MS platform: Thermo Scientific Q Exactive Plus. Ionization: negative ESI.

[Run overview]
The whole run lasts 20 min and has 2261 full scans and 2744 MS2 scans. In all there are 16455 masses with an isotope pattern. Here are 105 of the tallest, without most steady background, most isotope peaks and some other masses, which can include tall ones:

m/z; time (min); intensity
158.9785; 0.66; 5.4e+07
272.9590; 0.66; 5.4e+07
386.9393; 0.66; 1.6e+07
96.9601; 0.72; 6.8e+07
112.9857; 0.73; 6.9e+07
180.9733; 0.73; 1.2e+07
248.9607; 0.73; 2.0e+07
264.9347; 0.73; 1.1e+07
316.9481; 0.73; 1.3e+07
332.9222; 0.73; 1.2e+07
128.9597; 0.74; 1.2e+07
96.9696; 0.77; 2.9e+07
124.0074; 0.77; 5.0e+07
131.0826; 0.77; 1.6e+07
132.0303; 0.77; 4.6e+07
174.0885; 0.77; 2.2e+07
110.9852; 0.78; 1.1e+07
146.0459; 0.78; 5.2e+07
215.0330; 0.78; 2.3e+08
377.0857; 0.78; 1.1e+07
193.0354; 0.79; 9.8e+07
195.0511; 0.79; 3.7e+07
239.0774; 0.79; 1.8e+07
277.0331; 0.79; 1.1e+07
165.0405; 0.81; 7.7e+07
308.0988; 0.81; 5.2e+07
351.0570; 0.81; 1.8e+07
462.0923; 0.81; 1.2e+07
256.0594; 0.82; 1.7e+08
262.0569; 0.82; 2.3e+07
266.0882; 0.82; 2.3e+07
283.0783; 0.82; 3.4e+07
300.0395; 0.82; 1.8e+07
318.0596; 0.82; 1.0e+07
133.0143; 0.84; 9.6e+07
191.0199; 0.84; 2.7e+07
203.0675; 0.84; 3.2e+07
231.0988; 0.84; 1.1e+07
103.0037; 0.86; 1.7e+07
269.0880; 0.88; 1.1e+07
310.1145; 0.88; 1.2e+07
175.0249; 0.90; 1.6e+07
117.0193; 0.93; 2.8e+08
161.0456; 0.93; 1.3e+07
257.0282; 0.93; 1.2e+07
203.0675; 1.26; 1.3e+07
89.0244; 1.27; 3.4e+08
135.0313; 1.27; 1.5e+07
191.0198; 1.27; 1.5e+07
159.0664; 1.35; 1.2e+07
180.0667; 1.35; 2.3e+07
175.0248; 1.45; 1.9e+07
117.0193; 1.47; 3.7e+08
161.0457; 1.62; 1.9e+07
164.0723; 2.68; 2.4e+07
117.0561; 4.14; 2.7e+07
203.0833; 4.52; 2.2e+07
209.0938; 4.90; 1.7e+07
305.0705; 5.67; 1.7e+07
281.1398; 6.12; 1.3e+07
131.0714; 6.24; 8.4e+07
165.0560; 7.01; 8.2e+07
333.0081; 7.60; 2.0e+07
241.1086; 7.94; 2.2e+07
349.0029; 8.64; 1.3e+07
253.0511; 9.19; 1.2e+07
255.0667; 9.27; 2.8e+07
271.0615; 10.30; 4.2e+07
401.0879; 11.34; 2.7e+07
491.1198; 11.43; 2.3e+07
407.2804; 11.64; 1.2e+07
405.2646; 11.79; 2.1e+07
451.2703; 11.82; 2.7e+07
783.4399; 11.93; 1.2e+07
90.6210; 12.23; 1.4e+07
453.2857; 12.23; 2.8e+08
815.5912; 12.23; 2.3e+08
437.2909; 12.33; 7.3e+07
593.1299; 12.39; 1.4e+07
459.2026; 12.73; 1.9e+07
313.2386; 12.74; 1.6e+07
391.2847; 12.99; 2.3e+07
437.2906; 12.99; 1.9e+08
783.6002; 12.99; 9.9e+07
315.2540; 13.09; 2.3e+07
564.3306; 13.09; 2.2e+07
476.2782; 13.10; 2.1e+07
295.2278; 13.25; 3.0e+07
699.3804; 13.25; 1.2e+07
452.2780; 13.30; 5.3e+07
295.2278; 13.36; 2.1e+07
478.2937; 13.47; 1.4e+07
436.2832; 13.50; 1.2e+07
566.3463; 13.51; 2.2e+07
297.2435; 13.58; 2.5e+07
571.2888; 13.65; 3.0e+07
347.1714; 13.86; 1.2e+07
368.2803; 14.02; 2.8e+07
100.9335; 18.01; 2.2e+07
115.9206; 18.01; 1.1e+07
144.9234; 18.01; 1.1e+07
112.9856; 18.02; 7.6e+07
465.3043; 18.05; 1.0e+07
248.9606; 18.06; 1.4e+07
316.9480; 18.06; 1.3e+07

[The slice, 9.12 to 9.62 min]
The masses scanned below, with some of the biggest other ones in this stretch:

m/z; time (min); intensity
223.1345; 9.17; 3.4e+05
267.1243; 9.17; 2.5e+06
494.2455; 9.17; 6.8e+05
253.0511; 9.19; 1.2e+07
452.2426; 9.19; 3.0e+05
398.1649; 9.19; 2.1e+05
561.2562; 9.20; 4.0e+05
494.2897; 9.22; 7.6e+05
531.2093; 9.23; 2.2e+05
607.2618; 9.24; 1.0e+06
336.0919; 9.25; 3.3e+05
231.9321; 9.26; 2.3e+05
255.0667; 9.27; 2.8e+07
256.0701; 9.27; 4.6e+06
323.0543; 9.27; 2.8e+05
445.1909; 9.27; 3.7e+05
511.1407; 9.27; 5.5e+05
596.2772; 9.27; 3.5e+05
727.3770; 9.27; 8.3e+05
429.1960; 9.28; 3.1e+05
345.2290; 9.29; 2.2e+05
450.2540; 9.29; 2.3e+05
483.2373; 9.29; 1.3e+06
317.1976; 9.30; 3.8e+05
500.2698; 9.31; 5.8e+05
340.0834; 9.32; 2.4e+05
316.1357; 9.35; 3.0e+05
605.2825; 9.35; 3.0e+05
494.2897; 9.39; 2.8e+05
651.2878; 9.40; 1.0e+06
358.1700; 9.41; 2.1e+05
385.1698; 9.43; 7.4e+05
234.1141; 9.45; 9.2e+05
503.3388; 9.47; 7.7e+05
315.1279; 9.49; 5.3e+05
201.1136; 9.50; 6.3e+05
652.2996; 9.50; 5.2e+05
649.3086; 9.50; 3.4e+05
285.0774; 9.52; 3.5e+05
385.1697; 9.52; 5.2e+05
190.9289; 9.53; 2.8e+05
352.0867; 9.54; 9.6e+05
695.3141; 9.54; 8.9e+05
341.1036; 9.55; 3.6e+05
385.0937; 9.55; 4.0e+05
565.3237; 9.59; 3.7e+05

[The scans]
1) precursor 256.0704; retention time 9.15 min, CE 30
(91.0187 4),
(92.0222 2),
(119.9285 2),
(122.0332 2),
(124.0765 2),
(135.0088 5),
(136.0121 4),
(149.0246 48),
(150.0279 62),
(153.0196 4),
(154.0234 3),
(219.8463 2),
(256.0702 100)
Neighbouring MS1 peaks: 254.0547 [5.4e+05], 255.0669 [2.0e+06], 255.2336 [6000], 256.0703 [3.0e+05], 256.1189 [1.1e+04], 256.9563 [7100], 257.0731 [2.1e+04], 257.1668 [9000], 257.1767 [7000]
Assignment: The ion is C15H11O4-. What was isolated is the M+1 isotope of that ion.

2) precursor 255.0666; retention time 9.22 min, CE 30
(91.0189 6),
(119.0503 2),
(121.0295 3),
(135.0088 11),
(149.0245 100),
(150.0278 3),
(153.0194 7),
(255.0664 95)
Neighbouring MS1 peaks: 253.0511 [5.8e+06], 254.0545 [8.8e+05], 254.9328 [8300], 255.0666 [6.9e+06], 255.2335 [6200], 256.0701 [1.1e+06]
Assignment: Putatively Dihydrodaidzein (C15H12O4, [M-H]-): O=C1c2ccc(O)cc2OCC1c1ccc(O)cc1. Compound class: Phenylpropanoids and polyketides / Isoflavonoids.
Assigned peaks:
119.0503: C8H7O-
121.0295: C7H5O2-
149.0245: C8H5O3-
153.0194: C7H5O4-
255.0664: precursor

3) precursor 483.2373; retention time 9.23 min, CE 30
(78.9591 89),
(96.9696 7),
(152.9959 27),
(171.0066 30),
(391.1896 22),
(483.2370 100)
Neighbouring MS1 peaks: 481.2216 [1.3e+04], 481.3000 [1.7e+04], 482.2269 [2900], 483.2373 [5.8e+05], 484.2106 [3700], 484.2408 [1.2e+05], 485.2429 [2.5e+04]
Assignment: C21H40O10P-; most likely C21H41O10P as [M-H]-. No structure assigned. Class: Glycerophospholipids.
Assigned peaks:
78.9591: O3P-
96.9696: H2O4P-
152.9959: C3H6O5P-
171.0066: C3H8O6P-
391.1896: C18H32O7P- (loss of C3H8O3)
483.2370: precursor

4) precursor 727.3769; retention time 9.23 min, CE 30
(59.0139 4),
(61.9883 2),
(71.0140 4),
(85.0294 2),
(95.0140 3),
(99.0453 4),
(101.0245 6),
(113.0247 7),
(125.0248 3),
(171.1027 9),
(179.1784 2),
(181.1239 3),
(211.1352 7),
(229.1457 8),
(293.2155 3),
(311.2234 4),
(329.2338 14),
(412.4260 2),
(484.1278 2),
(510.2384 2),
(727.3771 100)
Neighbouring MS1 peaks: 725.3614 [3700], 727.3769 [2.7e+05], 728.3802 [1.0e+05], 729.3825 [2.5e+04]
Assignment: Not annotated.

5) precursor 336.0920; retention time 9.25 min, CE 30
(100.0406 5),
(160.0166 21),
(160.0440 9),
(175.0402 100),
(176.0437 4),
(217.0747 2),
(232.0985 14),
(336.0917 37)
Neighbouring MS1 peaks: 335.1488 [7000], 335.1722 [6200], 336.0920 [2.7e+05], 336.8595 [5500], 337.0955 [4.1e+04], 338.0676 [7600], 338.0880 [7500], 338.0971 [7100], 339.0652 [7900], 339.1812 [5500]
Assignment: Best formula C16H19NO5S as [M-H]-; not identified further.
Assigned peaks:
100.0406: C4H6NO2-
160.0440: C6H10NO2S-
175.0402: C10H7O3-
232.0985: C13H14NO3-
336.0917: precursor

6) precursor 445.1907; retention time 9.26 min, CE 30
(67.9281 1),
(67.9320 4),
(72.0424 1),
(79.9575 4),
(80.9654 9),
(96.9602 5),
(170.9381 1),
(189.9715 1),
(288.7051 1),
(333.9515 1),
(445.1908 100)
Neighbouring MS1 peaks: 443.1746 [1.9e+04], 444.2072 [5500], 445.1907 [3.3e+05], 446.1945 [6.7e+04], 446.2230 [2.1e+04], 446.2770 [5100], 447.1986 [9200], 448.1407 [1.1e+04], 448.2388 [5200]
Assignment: Tentative composition C21H33O8S-. This ion alone may not settle the call.
Assigned peaks:
80.9654: HO3S-
96.9602: HO4S-
445.1908: precursor

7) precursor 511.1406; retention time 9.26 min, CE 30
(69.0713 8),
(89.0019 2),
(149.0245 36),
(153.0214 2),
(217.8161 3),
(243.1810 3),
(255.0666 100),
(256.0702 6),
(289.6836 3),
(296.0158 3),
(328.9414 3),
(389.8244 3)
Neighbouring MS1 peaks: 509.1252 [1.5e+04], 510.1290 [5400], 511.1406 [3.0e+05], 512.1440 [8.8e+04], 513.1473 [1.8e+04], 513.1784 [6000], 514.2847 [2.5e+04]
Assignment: Comes out with scan 2, and together they fit one molecule, C15H12O4, as [M-H]- there and [2M-H]- here. So this ion is probably C30H23O8-.
Assigned peaks:
69.0713: C5H9-
149.0245: C8H5O3-
255.0666: C15H11O4-

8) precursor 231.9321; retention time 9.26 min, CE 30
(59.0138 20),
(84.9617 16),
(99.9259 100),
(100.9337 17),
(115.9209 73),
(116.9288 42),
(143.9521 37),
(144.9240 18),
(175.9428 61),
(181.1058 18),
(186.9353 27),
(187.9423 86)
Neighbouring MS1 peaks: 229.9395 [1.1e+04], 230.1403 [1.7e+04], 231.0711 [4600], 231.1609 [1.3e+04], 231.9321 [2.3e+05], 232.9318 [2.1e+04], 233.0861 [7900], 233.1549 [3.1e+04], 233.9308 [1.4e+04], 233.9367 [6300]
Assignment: Likely inorganic or metal-containing ion.

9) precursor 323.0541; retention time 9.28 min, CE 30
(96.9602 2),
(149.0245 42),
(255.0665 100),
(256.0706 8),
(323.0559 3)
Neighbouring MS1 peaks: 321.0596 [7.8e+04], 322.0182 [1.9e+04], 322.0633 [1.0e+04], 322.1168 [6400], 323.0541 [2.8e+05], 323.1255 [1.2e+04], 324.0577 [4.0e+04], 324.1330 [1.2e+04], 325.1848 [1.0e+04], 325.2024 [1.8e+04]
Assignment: Appears at about the same time as scan 2, and the two masses fit one molecule, C15H12O4, as [M-H]- there and [M-H+HCOONa]- here. Without that clue: Tentatively Liquiritigenin, O=C1CC(c2ccc(O)cc2)Oc2cc(O)ccc21 or a related isomer (C15H12O4, [M-H+HCOONa]-). This ion alone may not settle the call.
Assigned peaks:
149.0245: C8H5O3-
255.0665: C15H11O4- (loss of CHNaO2)
323.0559: precursor

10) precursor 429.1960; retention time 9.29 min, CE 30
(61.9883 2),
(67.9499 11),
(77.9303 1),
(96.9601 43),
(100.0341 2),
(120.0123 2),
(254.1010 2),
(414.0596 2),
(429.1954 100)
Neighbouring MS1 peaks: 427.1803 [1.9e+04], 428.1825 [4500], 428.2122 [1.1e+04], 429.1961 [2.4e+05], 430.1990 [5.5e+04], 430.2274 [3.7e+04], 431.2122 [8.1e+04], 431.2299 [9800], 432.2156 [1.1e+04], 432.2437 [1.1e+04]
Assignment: Tentative composition C21H33O7S-.
Ranked candidates for C21H34O7S [M-H]-:
ptilosteroid C, C=CC1CC(O)C2C3CCC4C(O)C(O)C(OS(=O)(=O)O)CC4(C)C3CCC12C 0.34
Ptilosteroid B, C=CC1C(O)CC2C3CCC4C(O)C(O)C(OS(=O)(=O)O)CC4(C)C3CCC12C 0.11
something else 0.55
Assigned peaks:
96.9601: HO4S-
429.1954: precursor

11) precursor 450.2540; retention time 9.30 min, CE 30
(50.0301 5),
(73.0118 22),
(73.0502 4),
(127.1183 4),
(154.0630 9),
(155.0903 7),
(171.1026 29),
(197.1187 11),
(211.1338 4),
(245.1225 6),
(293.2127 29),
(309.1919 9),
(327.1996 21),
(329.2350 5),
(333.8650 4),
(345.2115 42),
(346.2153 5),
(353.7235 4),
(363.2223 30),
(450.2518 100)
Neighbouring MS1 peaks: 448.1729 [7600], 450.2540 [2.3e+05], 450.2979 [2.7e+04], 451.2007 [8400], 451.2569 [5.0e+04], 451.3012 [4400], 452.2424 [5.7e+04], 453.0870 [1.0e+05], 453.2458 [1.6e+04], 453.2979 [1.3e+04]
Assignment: Ranked ion formulas (unconfirmed): C21H40NO7S- 0.46.

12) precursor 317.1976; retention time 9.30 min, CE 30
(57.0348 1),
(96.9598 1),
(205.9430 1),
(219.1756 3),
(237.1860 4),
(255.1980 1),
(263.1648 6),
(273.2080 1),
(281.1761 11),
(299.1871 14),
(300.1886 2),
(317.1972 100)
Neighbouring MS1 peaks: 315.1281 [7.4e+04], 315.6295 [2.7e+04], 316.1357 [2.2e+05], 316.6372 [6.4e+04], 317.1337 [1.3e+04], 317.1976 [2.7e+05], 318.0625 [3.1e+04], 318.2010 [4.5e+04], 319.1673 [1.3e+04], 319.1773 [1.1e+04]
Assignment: C16H29O6-; most likely C16H30O6 as [M-H]-. No structure assigned. Class: Fatty Acyls.
Ranked candidates for C16H30O6 [M-H]-:
7,8-dihydroxyhexadecanedioic acid, O=C(O)CCCCCCCC(O)C(O)CCCCCC(=O)O 0.15
O=C(O)CCCCCCC(O)C(O)CCCCCCC(=O)O (in silico) 0.09
something else 0.76
Assigned peaks:
57.0348: C3H5O-
219.1756: C15H23O-
237.1860: C15H25O2- (loss of CH4O4)
255.1980: C15H27O3- (loss of CH2O3)
263.1648: C16H23O3- (loss of 3 H2O)
273.2080: C15H29O4- (loss of CO2)
281.1761: C16H25O4- (loss of 2 H2O)
299.1871: C16H27O5- (loss of H2O)
317.1972: precursor

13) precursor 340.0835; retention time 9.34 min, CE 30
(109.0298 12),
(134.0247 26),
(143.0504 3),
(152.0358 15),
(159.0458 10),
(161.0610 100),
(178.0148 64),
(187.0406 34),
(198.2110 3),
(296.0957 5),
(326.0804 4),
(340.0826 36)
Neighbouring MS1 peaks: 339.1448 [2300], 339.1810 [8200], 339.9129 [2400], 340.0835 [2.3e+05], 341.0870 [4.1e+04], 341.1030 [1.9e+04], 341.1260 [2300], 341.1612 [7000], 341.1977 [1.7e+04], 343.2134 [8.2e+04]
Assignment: Tentative composition C18H14NO6-.
Assigned peaks:
109.0298: C6H5O2-
134.0247: C7H4NO2-
152.0358: C7H6NO3-
159.0458: C10H7O2-
161.0610: C10H9O2-
187.0406: C11H7O3-
340.0826: precursor

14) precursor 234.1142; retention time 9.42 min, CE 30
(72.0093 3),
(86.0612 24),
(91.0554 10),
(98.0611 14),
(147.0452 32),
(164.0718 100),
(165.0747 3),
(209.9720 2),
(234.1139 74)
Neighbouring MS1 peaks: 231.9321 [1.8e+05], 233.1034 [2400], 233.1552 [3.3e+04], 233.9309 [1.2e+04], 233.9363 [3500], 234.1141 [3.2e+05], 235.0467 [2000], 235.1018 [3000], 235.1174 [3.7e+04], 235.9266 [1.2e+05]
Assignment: The ion is C13H16NO3-.
Assigned peaks:
86.0612: C4H8NO-
91.0554: C7H7-
98.0611: C5H8NO-
147.0452: C9H7O2- (loss of C4H9NO)
164.0718: C9H10NO2- (loss of C4H6O)
234.1139: precursor

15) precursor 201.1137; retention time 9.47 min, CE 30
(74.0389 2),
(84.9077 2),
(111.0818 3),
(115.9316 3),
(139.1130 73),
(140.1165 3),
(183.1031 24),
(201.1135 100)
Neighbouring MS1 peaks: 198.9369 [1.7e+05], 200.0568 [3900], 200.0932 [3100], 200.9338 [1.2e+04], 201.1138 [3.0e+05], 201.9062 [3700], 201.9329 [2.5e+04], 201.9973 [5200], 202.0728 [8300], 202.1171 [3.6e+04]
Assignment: C10H17O4-; most likely C10H18O4 as [M-H]-. No structure assigned. Class: Fatty Acyls.
Assigned peaks:
139.1130: C9H15O- (loss of CH2O3)
183.1031: C10H15O3- (loss of H2O)
201.1135: precursor

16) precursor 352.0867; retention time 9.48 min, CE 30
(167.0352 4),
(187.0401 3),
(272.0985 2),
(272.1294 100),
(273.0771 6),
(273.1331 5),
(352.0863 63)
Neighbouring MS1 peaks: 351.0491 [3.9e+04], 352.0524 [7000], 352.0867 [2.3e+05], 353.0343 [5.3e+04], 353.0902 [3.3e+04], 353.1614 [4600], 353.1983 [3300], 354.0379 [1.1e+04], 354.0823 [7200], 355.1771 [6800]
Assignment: C16H18NO6S-; most likely C16H19NO6S as [M-H]-. No structure assigned.
Assigned peaks:
167.0352: C8H7O4-
272.1294: C16H18NO3- (loss of SO3)
273.0771: C15H13O5- (loss of CH5NOS)
352.0863: precursor

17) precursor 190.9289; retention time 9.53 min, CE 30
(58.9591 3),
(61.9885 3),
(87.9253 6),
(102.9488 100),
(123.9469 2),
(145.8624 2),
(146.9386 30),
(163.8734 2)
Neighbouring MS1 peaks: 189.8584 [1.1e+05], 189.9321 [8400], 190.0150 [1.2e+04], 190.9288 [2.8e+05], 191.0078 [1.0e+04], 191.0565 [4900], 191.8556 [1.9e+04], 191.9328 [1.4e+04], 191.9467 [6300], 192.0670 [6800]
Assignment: Likely inorganic or metal-containing ion.

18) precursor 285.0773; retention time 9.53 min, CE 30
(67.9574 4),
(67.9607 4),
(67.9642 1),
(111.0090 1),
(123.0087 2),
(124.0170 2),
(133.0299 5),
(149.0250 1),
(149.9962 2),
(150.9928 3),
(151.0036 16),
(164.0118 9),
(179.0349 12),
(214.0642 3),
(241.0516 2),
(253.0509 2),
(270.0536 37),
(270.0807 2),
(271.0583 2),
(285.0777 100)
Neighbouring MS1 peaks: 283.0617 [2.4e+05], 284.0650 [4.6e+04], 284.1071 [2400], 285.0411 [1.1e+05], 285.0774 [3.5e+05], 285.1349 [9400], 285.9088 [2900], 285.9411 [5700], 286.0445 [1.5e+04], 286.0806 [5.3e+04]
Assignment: C16H13O5-; most likely C16H14O5 as [M-H]-. No structure assigned.
Ranked candidates for C16H14O5 [M-H]-:
Dihydroglycitein, COc1cc2c(cc1O)OCC(c1ccc(O)cc1)C2=O 0.05
COc1c(O)ccc2c1OCC(c1ccc(O)cc1)C2=O (in silico) 0.05
something else 0.90
Assigned peaks:
133.0299: C8H5O2-
179.0349: C9H7O4-
241.0516: C14H9O4- (loss of C2H4O)
253.0509: C15H9O4- (loss of CH4O)
270.0536: C15H10O5-•
285.0777: precursor

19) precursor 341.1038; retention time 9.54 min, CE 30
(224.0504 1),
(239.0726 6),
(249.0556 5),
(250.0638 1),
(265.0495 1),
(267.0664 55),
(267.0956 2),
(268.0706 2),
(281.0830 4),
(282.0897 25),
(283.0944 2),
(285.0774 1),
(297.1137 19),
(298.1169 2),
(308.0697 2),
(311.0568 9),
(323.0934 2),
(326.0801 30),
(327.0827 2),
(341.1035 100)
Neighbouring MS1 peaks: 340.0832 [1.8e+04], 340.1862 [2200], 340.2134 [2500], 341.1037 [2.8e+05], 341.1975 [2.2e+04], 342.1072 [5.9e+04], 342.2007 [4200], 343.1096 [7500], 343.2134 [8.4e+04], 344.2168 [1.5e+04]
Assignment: The ion is C19H17O6-. Class: Stilbenes.
Assigned peaks:
239.0726: C15H11O3-
249.0556: C16H9O3- (loss of C3H8O3)
267.0664: C16H11O4- (loss of C3H6O2)
281.0830: C17H13O4- (loss of C2H4O2)
282.0897: C17H14O4-•
297.1137: C18H17O4- (loss of CO2)
311.0568: C17H11O6- (loss of C2H6)
323.0934: C19H15O5- (loss of H2O)
326.0801: C18H14O6-•
341.1035: precursor

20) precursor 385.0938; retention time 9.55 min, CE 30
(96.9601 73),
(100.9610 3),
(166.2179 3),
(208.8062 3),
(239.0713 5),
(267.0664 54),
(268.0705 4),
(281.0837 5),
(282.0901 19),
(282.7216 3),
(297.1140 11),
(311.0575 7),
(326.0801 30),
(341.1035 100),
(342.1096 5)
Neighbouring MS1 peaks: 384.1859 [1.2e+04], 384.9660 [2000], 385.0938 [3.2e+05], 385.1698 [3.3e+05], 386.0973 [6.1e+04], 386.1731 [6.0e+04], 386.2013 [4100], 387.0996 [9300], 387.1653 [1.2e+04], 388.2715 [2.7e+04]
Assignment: C20H17O8-; most likely C20H18O8 as [M-H]-. No structure assigned.
Ranked candidates for C20H18O8 [M-H]-:
COc1cc(C2c3cc(O)c(OC)cc3C=C(C(=O)O)C2C(=O)O)ccc1O 0.08
COc1cc(C=C(C(=O)O)c2c(C=CC(=O)O)ccc(OC)c2O)ccc1O 0.03
COc1cc(C=C(C(=O)O)C(=Cc2ccc(O)c(OC)c2)C(=O)O)ccc1O 0.03
something else 0.86
Assigned peaks:
239.0713: C15H11O3-
267.0664: C16H11O4-
282.0901: C17H14O4-•
297.1140: C18H17O4- (loss of C2O4)
311.0575: C17H11O6- (loss of C3H6O2)
326.0801: C18H14O6-•
341.1035: C19H17O6- (loss of CO2)

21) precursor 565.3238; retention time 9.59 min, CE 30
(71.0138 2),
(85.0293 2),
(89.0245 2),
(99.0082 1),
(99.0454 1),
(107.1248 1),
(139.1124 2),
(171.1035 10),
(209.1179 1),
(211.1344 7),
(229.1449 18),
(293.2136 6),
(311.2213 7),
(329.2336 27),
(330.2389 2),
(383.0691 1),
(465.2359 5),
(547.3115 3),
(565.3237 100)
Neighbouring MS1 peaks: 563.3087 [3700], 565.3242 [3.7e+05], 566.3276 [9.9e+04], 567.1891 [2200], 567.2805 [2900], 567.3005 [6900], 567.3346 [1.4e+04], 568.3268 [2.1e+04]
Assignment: C27H49O12-; most likely C27H50O12 as [M-H]-. No structure assigned.
Assigned peaks:
71.0138: C3H3O2-
85.0293: C4H5O2-
89.0245: C3H5O3-
99.0082: C4H3O3-
99.0454: C5H7O2-
139.1124: C9H15O-
171.1035: C9H15O3-
209.1179: C12H17O3-
211.1344: C12H19O3-
229.1449: C12H21O4-
293.2136: C18H29O3-
311.2213: C18H31O4-
329.2336: C18H33O5-
465.2359: C21H37O11-
547.3115: C27H47O11- (loss of H2O)
565.3237: precursor

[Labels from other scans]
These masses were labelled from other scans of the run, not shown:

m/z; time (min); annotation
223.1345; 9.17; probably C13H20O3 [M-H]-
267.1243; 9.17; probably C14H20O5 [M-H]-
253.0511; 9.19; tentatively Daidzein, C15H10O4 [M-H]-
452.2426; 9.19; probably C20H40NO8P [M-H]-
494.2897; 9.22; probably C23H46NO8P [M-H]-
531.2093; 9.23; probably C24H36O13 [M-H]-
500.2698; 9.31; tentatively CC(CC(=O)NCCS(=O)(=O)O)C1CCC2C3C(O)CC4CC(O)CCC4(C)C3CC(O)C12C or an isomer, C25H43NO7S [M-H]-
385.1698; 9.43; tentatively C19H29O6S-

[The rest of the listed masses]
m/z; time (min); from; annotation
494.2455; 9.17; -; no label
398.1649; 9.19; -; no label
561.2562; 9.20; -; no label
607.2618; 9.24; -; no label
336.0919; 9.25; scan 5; probably C16H19NO5S [M-H]-
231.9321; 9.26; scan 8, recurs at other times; probably an inorganic or metal-containing ion (perhaps background, or a peak's tail)
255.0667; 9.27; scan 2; putatively Dihydrodaidzein, C15H12O4 [M-H]-
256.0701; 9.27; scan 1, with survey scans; probably an isotope peak of 255.0667
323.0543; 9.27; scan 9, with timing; tentatively Liquiritigenin or an isomer, C15H12O4 [M-H+HCOONa]-, though it may just be [M-H+HCOONa]- of the molecule that gives 255.0667 (putatively Dihydrodaidzein)
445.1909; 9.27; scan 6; tentatively C21H33O8S-
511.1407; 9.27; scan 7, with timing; probably [2M-H]- of the molecule that gives 255.0667 (putatively Dihydrodaidzein)
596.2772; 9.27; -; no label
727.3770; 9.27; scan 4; no label
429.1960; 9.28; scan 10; tentatively C21H33O7S-
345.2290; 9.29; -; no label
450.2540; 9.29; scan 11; no label
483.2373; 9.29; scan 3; probably C21H41O10P [M-H]-
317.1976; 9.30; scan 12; probably C16H30O6 [M-H]-
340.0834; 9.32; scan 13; tentatively C18H14NO6-
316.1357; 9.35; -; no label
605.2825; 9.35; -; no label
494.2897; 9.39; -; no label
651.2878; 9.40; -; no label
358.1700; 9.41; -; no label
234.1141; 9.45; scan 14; C13H16NO3-
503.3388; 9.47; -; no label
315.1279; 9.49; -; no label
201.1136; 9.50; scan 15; probably C10H18O4 [M-H]-
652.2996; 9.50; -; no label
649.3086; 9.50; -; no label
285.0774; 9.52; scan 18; probably C16H14O5 [M-H]-
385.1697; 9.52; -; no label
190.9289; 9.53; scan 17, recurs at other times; probably an inorganic or metal-containing ion (perhaps background, or a peak's tail)
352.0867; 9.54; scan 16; probably C16H19NO6S [M-H]-
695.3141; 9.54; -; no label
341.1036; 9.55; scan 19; C19H17O6-
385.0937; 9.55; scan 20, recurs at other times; probably C20H18O8 [M-H]- (perhaps background, or a peak's tail)
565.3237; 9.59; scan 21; probably C27H50O12 [M-H]-

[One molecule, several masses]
- At 9.27 min, 2 masses probably come from one molecule, putatively Dihydrodaidzein (C15H12O4): 255.0667 [M-H]- and 511.1407 [2M-H]-.